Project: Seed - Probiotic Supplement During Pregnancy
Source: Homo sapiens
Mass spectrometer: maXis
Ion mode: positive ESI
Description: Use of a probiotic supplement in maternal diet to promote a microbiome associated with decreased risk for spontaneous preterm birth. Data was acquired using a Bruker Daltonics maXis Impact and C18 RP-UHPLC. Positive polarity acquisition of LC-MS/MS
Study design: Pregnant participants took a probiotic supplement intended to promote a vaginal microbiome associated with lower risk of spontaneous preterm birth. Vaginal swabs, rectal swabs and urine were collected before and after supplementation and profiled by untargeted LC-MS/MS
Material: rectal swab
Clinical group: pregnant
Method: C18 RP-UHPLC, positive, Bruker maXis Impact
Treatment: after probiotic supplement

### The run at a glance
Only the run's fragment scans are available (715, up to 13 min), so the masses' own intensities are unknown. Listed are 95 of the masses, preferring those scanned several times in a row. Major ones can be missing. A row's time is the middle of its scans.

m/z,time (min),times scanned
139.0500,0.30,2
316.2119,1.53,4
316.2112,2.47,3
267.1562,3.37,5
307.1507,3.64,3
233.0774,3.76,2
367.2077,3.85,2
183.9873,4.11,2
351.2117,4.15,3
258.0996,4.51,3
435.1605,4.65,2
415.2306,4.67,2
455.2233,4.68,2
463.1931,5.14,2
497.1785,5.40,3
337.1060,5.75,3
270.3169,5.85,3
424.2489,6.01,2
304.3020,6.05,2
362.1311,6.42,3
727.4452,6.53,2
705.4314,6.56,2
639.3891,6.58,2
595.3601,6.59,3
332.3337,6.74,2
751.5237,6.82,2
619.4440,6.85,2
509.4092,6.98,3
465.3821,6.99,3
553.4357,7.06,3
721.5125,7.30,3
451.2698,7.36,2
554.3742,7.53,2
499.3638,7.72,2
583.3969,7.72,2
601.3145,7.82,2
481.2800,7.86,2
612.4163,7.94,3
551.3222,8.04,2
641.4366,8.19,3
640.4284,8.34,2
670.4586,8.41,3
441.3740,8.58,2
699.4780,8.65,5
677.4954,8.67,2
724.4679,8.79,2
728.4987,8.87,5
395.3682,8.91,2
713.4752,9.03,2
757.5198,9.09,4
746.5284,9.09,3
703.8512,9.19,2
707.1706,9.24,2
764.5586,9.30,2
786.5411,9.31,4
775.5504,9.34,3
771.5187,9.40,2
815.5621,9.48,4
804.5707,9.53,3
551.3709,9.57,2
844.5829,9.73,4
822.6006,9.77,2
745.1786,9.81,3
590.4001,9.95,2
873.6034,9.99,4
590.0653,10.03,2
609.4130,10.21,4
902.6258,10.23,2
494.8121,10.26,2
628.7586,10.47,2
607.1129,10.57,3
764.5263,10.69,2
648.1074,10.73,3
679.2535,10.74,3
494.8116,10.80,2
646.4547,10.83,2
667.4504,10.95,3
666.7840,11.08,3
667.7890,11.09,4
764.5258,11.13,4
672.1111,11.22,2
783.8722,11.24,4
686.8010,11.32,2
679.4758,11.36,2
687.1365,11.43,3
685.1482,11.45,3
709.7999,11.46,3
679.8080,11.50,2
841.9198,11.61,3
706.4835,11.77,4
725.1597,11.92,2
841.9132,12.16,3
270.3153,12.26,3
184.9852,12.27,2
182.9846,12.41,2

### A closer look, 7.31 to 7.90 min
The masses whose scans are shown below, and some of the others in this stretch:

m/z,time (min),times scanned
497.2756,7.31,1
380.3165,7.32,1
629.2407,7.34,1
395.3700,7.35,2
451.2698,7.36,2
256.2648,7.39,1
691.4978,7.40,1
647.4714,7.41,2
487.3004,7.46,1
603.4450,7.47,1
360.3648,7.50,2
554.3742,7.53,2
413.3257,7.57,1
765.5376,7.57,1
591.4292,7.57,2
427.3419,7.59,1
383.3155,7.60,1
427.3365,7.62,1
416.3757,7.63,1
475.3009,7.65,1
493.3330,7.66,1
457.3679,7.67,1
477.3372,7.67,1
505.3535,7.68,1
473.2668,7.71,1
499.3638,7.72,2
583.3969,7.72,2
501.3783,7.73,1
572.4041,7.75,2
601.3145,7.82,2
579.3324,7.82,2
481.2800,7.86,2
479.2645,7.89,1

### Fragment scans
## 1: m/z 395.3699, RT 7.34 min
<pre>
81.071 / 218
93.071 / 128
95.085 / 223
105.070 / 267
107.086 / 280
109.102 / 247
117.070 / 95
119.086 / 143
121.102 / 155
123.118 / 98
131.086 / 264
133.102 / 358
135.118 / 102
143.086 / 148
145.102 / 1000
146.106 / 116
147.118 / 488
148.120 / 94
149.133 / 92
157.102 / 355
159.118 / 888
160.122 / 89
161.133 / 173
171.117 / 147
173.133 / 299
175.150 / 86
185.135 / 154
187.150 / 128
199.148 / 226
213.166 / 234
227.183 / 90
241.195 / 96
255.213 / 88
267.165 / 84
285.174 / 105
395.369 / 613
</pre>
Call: Best ion formula, uncertain: C29H47+. (p = 0.88). Likely class: Steroids and steroid derivatives.
Candidates, with the chance of each: Ikshusterol, CCC(CCC(C)C1CCC2C3C(O)C=C4CC(O)CCC4(C)C3CCC12C)C(C)C as [M+H-2H2O]+ (19%); Stigmast-4-ene-3,6-diol, CCC(CCC(C)C1CCC2C3CC(O)C4=CC(O)CCC4(C)C3CCC12C)C(C)C as [M+H-2H2O]+ (4%); CCC(CCC(C)C1CCC2C3C=CC4=CC=CCC4(C)C3CCC12C)C(C)C as [M+H]+ (4%); something else (73%)
Annotated peaks: 395.369 C29H47+ (precursor); 255.213 C19H27+; 241.195 C18H25+; 213.166 C16H21+; 199.148 C15H19+; 187.150 C14H19+; 175.150 C13H19+; 173.133 C13H17+; 171.117 C13H15+; 161.133 C12H17+; 159.118 C12H15+; 157.102 C12H13+; 149.133 C11H17+; 147.118 C11H15+; 145.102 C11H13+; 143.086 C11H11+; 135.118 C10H15+; 133.102 C10H13+; 131.086 C10H11+; 123.118 C9H15+; 121.102 C9H13+; 119.086 C9H11+; 117.070 C9H9+; 109.102 C8H13+; 107.086 C8H11+; 105.070 C8H9+; 95.085 C7H11+; 93.071 C7H9+; 81.071 C6H9+

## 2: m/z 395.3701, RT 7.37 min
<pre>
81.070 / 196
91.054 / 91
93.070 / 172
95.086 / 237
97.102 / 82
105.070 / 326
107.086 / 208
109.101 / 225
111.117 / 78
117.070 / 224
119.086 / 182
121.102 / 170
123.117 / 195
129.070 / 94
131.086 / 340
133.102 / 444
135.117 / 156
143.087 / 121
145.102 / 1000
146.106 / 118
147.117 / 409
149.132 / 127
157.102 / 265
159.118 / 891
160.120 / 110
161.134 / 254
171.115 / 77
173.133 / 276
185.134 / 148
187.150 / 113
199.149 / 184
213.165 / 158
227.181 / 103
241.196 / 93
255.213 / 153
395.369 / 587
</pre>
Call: Ion C29H47+, likely [M+H-2H2O]+ of C29H50O2; structure open. (p = 0.90). Likely class: Steroids and steroid derivatives.
Annotated peaks: 395.369 C29H47+ (precursor); 255.213 C19H27+; 241.196 C18H25+; 227.181 C17H23+; 213.165 C16H21+; 199.149 C15H19+; 187.150 C14H19+; 185.134 C14H17+; 173.133 C13H17+; 171.115 C13H15+; 161.134 C12H17+; 159.118 C12H15+; 157.102 C12H13+; 149.132 C11H17+; 147.117 C11H15+; 145.102 C11H13+; 143.087 C11H11+; 135.117 C10H15+; 133.102 C10H13+; 131.086 C10H11+; 129.070 C10H9+; 123.117 C9H15+; 121.102 C9H13+; 119.086 C9H11+; 117.070 C9H9+; 111.117 C8H15+; 109.101 C8H13+; 107.086 C8H11+; 105.070 C8H9+; 97.102 C7H13+; 95.086 C7H11+; 93.070 C7H9+; 91.054 C7H7+; 81.070 C6H9+

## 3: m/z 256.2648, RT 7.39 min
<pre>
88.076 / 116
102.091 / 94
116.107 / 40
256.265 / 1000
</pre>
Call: [M+H]+ of C16H33NO; a weak lead is Palmitamide, CCCCCCCCCCCCCCCC(N)=O or something close to it. (p = 0.67). Likely class: Fatty Acyls.
Candidates for C16H33NO [M+H]+, with the chance of each: Palmitamide, CCCCCCCCCCCCCCCC(N)=O (49%); N-methylpentadecanamide, CCCCCCCCCCCCCCC(=O)NC (5%); something else (46%)
Annotated peaks: 256.265 C16H34NO+ (precursor); 116.107 C6H14NO+; 102.091 C5H12NO+; 88.076 C4H10NO+

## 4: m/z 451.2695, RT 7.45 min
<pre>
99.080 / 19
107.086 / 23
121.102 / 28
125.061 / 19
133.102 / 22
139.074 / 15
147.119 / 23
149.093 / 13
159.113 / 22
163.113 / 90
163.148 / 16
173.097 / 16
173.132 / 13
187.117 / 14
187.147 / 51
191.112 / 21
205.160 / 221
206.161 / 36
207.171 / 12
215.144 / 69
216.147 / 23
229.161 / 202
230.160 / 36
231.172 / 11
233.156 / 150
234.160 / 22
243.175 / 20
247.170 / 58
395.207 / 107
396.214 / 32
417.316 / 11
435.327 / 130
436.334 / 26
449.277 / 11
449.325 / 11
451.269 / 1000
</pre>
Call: Tentatively Laserpitin, CC=C(C)C(=O)OC1CC(C)(O)C(=O)C(OC(=O)C(C)=CC)C2(C)CCC(O)(C(C)C)C12 (C25H38O7, [M+H]+). This scan alone may not settle the call. (p = 0.54).
Candidates for C25H38O7 [M+H]+, with the chance of each: Laserpitin, CC=C(C)C(=O)OC1CC(C)(O)C(=O)C(OC(=O)C(C)=CC)C2(C)CCC(O)(C(C)C)C12 (54%); something else (46%)
Annotated peaks: 451.269 C25H39O7+ (precursor); 395.207 C21H31O7+ loss of C4H8; 247.170 C16H23O2+; 243.175 C17H23O+; 233.156 C15H21O2+; 229.161 C16H21O+; 215.144 C15H19O+; 205.160 C14H21O+; 187.147 C14H19+; 173.132 C13H17+; 173.097 C12H13O+; 163.148 C12H19+; 163.113 C11H15O+; 139.074 C8H11O2+; 133.102 C10H13+; 125.061 C7H9O2+; 121.102 C9H13+; 107.086 C8H11+; 99.080 C6H11O+

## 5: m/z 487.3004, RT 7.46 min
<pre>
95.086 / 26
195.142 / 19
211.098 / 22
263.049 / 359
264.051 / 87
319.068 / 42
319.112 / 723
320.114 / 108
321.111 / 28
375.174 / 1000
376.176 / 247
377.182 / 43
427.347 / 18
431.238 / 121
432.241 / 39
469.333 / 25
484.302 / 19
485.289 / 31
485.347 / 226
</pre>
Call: Tentatively CC(C)(C)c1cc2c(c(C(C)(C)C)c1)OP(=O)(O)Oc1c(cc(C(C)(C)C)cc1C(C)(C)C)C2 (C29H43O4P, [M+H]+). (p = 0.57).
Candidates for C29H43O4P [M+H]+, with the chance of each: CC(C)(C)c1cc2c(c(C(C)(C)C)c1)OP(=O)(O)Oc1c(cc(C(C)(C)C)cc1C(C)(C)C)C2 (57%); something else (43%)
Annotated peaks: 431.238 C25H36O4P+ loss of C4H8; 375.174 C21H28O4P+; 319.112 C17H20O4P+

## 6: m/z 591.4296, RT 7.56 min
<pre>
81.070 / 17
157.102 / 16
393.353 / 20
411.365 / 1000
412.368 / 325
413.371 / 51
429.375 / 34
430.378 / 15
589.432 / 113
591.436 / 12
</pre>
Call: Ion C35H59O7+, likely [M+H]+ of C35H58O7; structure open. (p = 0.95).
Candidates for C35H58O7 [M+H]+, with the chance of each: CCC(CCC(C)C1CCC2C3C(=O)C=C4CC(OC5OC(CO)C(O)C(O)C5O)CCC4(C)C3CCC12C)C(C)C (47%); something else (53%)
Annotated peaks: 411.365 C29H47O+

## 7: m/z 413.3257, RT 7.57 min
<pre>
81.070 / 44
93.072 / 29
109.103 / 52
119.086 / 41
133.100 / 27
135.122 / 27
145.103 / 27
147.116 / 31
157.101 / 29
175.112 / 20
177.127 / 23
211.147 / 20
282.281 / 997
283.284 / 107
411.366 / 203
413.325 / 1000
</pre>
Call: Formula candidates: C25H41N4O+, score 0.10. Fragments with one fitting formula: 109.103 C8H13+.

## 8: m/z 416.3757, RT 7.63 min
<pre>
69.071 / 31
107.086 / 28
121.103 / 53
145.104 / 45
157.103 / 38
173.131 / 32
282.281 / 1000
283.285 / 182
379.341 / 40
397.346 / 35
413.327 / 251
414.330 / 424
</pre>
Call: Tentatively the lipid Cer 24:0;O3 (C24H49NO4, [M+H]+). (p = 0.56).
Annotated peaks: 282.281 C18H36NO+; 121.103 C9H13+

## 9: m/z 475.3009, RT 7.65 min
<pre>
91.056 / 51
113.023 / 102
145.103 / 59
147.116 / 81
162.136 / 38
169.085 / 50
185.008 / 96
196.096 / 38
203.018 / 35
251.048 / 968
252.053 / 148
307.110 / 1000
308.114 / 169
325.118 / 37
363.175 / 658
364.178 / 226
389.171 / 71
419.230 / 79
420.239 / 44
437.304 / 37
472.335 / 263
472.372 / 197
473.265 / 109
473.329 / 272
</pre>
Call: Tentatively bis(2,4-ditert-butylphenyl) hydrogen phosphate, CC(C)(C)c1ccc(OP(=O)(O)Oc2ccc(C(C)(C)C)cc2C(C)(C)C)c(C(C)(C)C)c1 (C28H43O4P, [M+H]+). (p = 0.67). Likely class: Organic phosphoric acids and derivatives.
Candidates for C28H43O4P [M+H]+, with the chance of each: bis(2,4-ditert-butylphenyl) hydrogen phosphate, CC(C)(C)c1ccc(OP(=O)(O)Oc2ccc(C(C)(C)C)cc2C(C)(C)C)c(C(C)(C)C)c1 (67%); something else (33%)
Annotated peaks: 363.175 C20H28O4P+; 307.110 C16H20O4P+; 147.116 C11H15+; 145.103 C11H13+; 91.056 C7H7+

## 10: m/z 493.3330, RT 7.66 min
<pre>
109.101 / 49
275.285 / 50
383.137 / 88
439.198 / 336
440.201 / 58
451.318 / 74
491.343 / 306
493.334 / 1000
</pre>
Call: Best ion formula, uncertain: C30H46NaO4+. This ion alone may not settle the call.

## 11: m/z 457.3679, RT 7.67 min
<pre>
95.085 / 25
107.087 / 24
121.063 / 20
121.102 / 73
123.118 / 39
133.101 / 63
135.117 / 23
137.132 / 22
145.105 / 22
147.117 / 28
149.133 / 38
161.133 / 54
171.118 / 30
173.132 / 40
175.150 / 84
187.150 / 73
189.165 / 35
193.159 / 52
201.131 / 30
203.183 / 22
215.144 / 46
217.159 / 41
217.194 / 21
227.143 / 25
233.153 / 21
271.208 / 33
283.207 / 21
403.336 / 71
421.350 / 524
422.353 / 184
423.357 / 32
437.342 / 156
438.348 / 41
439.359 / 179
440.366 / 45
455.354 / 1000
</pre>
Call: Best ion formula, uncertain: C30H49O3+. This scan alone may not settle the call.

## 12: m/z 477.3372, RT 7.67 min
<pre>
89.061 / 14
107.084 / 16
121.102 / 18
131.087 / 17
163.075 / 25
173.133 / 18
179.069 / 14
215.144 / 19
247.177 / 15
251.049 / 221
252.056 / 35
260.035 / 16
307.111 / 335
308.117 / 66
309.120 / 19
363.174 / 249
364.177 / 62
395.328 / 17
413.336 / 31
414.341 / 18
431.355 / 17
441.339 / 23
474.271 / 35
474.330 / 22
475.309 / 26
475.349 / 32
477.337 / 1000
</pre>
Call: Best ion formula, uncertain: C30H46NaO3+. This ion alone may not settle the call.

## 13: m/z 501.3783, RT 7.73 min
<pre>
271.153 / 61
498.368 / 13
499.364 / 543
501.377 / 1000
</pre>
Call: Best ion formula, uncertain: C28H53O7+.

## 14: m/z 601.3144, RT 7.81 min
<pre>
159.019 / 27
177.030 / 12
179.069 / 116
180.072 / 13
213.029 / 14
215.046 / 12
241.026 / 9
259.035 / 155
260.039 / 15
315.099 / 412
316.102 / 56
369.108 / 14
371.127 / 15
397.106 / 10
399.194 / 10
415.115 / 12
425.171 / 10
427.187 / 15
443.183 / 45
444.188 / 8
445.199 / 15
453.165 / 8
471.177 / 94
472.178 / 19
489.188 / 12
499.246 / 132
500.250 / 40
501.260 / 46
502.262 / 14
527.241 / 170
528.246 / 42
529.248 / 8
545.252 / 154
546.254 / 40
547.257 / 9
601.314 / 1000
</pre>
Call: Ion C28H51NaO10P+, likely [M+Na]+ of C28H51O10P; structure open. This scan alone may not settle the call. (p = 0.77).
Annotated peaks: 601.314 C28H51NaO10P+ (precursor); 545.252 C24H43NaO10P+ loss of C4H8; 527.241 C24H41NaO9P+ loss of C4H10O; 471.177 C20H33NaO9P+; 443.183 C19H33NaO8P+

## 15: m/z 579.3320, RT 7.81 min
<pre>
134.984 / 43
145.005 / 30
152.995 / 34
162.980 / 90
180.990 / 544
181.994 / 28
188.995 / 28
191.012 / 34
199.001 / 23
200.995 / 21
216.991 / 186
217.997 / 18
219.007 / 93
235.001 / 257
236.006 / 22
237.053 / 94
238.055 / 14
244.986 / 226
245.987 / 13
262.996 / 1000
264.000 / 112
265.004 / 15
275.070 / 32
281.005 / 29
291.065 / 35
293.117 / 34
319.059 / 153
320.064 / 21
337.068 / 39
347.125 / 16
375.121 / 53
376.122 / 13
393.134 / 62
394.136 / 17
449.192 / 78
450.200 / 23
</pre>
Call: Appears at about the same time as scan 14, and the two masses fit one molecule, C28H51O10P, as [M+Na]+ there and [M+H]+ here. The ion is then C28H52O10P+.
Candidates for C28H51O10P [M+H]+, with the chance of each: CCCCOC(=O)CC(C(=O)OCCCC)P(=O)(OCCCC)C(CC(=O)OCCCC)C(=O)OCCCC (in silico) (11%); something else (89%)
Annotated peaks: 449.192 C20H34O9P+; 393.134 C16H26O9P+; 244.986 C8H6O7P+; 216.991 C7H6O6P+; 180.990 C4H6O6P+; 162.980 C4H4O5P+; 134.984 C3H4O4P+

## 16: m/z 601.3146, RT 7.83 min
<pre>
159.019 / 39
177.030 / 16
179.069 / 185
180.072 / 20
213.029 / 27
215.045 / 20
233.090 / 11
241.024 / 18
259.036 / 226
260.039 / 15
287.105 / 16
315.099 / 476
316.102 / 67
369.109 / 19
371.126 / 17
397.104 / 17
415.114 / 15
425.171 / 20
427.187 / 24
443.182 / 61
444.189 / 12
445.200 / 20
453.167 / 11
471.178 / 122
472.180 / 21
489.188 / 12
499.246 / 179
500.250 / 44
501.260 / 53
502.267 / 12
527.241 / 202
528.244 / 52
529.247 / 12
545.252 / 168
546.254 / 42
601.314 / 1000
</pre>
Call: Ion C28H51NaO10P+, likely [M+Na]+ of C28H51O10P; structure open. This scan alone may not settle the call. (p = 0.76).
Annotated peaks: 601.314 C28H51NaO10P+ (precursor); 545.252 C24H43NaO10P+ loss of C4H8; 527.241 C24H41NaO9P+ loss of C4H10O; 471.178 C20H33NaO9P+; 443.182 C19H33NaO8P+; 427.187 C19H33NaO7P+; 425.171 C19H31NaO7P+; 369.109 C15H23NaO7P+; 159.019 C4H9NaO3P+

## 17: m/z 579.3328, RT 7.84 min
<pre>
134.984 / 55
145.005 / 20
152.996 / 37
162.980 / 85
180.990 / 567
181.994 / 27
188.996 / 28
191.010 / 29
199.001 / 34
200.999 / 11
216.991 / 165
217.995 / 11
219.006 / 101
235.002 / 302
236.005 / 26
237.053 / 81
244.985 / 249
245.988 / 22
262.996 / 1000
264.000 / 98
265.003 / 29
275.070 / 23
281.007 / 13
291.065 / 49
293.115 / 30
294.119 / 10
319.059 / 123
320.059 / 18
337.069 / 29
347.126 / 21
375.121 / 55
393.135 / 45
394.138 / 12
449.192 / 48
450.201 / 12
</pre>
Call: Appears at about the same time as scan 14, and together they fit one molecule, C28H51O10P, as [M+Na]+ there and [M+H]+ here. So this ion is probably C28H52O10P+.
Candidates for C28H51O10P [M+H]+, with the chance of each: CCCCOC(=O)CC(C(=O)OCCCC)P(=O)(OCCCC)C(CC(=O)OCCCC)C(=O)OCCCC (in silico) (10%); something else (90%)
Annotated peaks: 449.192 C20H34O9P+; 393.135 C16H26O9P+; 244.985 C8H6O7P+; 216.991 C7H6O6P+; 180.990 C4H6O6P+; 162.980 C4H4O5P+; 134.984 C3H4O4P+

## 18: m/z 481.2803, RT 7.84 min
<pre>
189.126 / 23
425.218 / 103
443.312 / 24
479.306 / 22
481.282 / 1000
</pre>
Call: Ion C24H42NaO8+, likely [M+Na]+ of C24H42O8; structure open. This ion alone may not settle the call. (p = 0.84).
Annotated peaks: 481.282 C24H42NaO8+ (precursor); 425.218 C20H34NaO8+ loss of C4H8

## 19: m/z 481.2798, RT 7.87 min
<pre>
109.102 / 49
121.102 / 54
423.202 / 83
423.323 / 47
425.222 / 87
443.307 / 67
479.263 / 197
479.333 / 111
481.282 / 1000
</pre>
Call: Best ion formula, uncertain: C24H42NaO8+. This ion alone may not settle the call.

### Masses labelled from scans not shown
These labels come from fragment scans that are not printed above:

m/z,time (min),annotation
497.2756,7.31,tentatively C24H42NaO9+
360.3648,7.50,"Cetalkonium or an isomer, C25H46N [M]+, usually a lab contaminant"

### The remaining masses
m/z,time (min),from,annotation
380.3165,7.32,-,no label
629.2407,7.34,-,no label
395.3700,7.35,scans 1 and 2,probably C29H50O2 [M+H-2H2O]+
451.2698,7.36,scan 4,"tentatively Laserpitin, C25H38O7 [M+H]+"
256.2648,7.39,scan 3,"tentatively Palmitamide or an isomer, C16H33NO [M+H]+, usually a lab contaminant"
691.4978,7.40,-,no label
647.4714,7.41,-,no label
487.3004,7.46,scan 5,"tentatively CC(C)(C)c1cc2c(c(C(C)(C)C)c1)OP(=O)(O)Oc1c(cc(C(C)(C)C)cc1C(C)(C)C)C2, C29H43O4P [M+H]+, usually a lab contaminant"
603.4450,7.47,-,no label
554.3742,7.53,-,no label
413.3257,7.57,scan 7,no label
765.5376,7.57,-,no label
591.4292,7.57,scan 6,probably C35H58O7 [M+H]+
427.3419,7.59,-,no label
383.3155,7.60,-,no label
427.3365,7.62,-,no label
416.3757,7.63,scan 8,"tentatively Cer 24:0;O3, C24H49NO4 [M+H]+"
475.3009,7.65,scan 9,"tentatively bis(2,4-ditert-butylphenyl) hydrogen phosphate, C28H43O4P [M+H]+, usually a lab contaminant"
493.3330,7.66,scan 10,tentatively C30H46NaO4+
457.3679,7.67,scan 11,tentatively C30H49O3+
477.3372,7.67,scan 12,tentatively C30H46NaO3+
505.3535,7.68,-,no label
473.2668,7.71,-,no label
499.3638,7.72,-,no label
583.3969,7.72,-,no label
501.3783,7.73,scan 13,tentatively C28H53O7+
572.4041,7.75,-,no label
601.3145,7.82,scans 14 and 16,probably C28H51O10P [M+Na]+
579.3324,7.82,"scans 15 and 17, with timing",probably [M+H]+ of the molecule that gives 601.3145 (C28H51O10P)
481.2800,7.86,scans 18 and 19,probably C24H42O8 [M+Na]+
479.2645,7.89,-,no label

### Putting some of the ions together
- At 7.82 min, 2 masses probably come from one molecule, C28H51O10P: 601.3145 [M+Na]+ and 579.3324 [M+H]+.